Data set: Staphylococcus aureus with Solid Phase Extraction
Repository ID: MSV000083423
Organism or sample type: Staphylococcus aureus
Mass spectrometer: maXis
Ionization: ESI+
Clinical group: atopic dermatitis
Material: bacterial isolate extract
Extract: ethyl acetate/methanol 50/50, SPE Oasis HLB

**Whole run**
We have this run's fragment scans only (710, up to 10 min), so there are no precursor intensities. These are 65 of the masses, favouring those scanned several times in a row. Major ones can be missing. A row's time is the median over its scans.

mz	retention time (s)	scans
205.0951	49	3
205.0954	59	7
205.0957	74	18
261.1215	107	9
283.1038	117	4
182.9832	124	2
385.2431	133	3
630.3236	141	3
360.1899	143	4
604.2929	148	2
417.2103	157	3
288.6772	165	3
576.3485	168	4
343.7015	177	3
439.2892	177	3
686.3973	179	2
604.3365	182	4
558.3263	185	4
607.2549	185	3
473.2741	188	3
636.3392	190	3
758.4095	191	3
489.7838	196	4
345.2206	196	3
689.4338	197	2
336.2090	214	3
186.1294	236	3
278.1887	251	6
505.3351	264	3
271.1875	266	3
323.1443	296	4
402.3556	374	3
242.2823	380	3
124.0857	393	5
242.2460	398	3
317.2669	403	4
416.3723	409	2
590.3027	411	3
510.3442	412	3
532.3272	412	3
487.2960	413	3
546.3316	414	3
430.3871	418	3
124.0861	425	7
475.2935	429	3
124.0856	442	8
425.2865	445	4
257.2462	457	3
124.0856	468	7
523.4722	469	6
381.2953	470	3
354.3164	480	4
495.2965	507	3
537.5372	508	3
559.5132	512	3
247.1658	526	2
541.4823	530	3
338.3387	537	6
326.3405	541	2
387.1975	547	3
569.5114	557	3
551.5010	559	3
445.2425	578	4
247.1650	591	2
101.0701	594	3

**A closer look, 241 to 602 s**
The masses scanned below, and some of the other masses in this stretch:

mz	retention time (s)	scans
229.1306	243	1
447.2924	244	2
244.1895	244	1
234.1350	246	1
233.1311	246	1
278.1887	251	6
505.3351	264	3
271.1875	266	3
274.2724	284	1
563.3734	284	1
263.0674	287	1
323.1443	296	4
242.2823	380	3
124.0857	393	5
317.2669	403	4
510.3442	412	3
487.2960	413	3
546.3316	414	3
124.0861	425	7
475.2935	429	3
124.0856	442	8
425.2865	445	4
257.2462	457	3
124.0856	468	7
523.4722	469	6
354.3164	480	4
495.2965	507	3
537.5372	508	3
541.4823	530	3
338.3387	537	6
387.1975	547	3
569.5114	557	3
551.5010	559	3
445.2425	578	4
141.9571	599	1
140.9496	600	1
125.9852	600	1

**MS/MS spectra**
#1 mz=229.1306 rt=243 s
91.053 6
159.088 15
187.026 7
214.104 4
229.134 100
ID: Composition C14H17N2O+; not identified further. A better scan would help confirm this.

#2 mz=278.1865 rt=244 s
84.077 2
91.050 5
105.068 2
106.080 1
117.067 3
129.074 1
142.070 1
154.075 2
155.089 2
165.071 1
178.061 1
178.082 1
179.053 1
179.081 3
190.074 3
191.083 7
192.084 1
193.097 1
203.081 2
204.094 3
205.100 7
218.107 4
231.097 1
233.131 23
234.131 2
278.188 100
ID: Best ion formula, uncertain: C20H24N+. A better scan would help confirm this. (p = 0.84)

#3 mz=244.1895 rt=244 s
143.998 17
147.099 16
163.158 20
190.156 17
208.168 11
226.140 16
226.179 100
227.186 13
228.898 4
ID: Precursor loses H2O to 226.179, 2 H2O to 208.168, 3 H2O to 190.156. Best ion formula, uncertain: C13H26NO3+. (p = 0.78)

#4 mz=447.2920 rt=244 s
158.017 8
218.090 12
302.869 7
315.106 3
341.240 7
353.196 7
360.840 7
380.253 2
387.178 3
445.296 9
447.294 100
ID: Best ion formula, uncertain: C21H44NaO8+. This ion alone may not settle the call.

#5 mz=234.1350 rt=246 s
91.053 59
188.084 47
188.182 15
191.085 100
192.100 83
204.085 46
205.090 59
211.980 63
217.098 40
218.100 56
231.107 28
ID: Best ion formula, uncertain: C18H17+. The selected precursor is its M+1 isotope peak.

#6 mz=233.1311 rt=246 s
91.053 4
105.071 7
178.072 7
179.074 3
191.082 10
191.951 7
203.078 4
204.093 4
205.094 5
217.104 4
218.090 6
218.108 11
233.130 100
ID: Composition C18H17+; not identified further. A better scan would help confirm this.

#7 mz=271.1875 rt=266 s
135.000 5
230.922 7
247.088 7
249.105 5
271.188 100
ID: Composition C13H28NaO4+; not identified further. This ion alone may not settle the call.

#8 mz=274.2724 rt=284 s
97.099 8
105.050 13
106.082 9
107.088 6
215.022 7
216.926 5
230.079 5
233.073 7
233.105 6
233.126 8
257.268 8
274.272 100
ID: Best ion formula, uncertain: C16H36NO2+. A better scan would help confirm this.

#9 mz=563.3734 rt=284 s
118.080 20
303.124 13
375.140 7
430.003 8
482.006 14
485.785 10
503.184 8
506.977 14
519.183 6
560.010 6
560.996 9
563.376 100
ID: Best ion formula, uncertain: C27H56NaO10+. This ion alone may not settle the call.

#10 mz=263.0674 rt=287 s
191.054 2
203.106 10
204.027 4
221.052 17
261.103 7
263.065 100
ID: Composition C15H12NaO3+; not identified further. This ion alone may not settle the call.

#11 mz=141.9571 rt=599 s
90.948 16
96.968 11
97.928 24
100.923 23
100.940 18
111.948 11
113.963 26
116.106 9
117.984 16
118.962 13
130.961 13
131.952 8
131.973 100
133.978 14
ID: Reads as inorganic or metal-containing ion. A better scan would help confirm this. (p = 0.74)

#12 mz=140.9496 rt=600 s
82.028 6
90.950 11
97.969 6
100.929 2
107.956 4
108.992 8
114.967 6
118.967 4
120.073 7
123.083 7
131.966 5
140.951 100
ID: Reads as inorganic or metal-containing ion. A better scan would help confirm this. (p = 0.70)

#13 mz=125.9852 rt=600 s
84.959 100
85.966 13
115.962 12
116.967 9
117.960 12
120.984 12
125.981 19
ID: Reads as inorganic or metal-containing ion. (p = 0.80)

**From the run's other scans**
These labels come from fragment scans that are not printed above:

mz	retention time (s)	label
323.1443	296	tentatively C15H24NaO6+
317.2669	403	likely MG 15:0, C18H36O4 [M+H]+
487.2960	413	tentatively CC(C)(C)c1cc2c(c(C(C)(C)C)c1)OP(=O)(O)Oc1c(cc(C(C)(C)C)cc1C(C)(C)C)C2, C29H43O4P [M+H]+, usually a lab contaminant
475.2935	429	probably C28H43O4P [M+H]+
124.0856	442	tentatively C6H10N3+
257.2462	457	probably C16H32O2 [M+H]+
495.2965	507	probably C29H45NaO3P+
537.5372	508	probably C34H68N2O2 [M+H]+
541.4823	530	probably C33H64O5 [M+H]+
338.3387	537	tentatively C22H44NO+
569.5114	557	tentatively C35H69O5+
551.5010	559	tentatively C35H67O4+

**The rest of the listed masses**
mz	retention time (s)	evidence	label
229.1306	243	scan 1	probably C14H17N2O+
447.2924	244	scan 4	tentatively C21H44NaO8+
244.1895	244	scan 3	tentatively C13H26NO3+
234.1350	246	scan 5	perhaps an isotope peak of C18H17+
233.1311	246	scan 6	probably C18H17+
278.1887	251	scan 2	tentatively C20H24N+
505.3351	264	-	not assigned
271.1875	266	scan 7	probably C13H28NaO4+
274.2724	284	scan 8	tentatively C16H36NO2+
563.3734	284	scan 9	tentatively C27H56NaO10+
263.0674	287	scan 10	probably C15H12NaO3+
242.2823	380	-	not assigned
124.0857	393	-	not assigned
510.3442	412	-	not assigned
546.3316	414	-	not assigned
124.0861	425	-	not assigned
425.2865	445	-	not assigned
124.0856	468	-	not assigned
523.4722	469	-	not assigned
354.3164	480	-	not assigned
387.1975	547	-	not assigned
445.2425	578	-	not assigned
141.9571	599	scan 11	probably an inorganic or metal-containing ion
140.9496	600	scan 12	probably an inorganic or metal-containing ion
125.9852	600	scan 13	probably an inorganic or metal-containing ion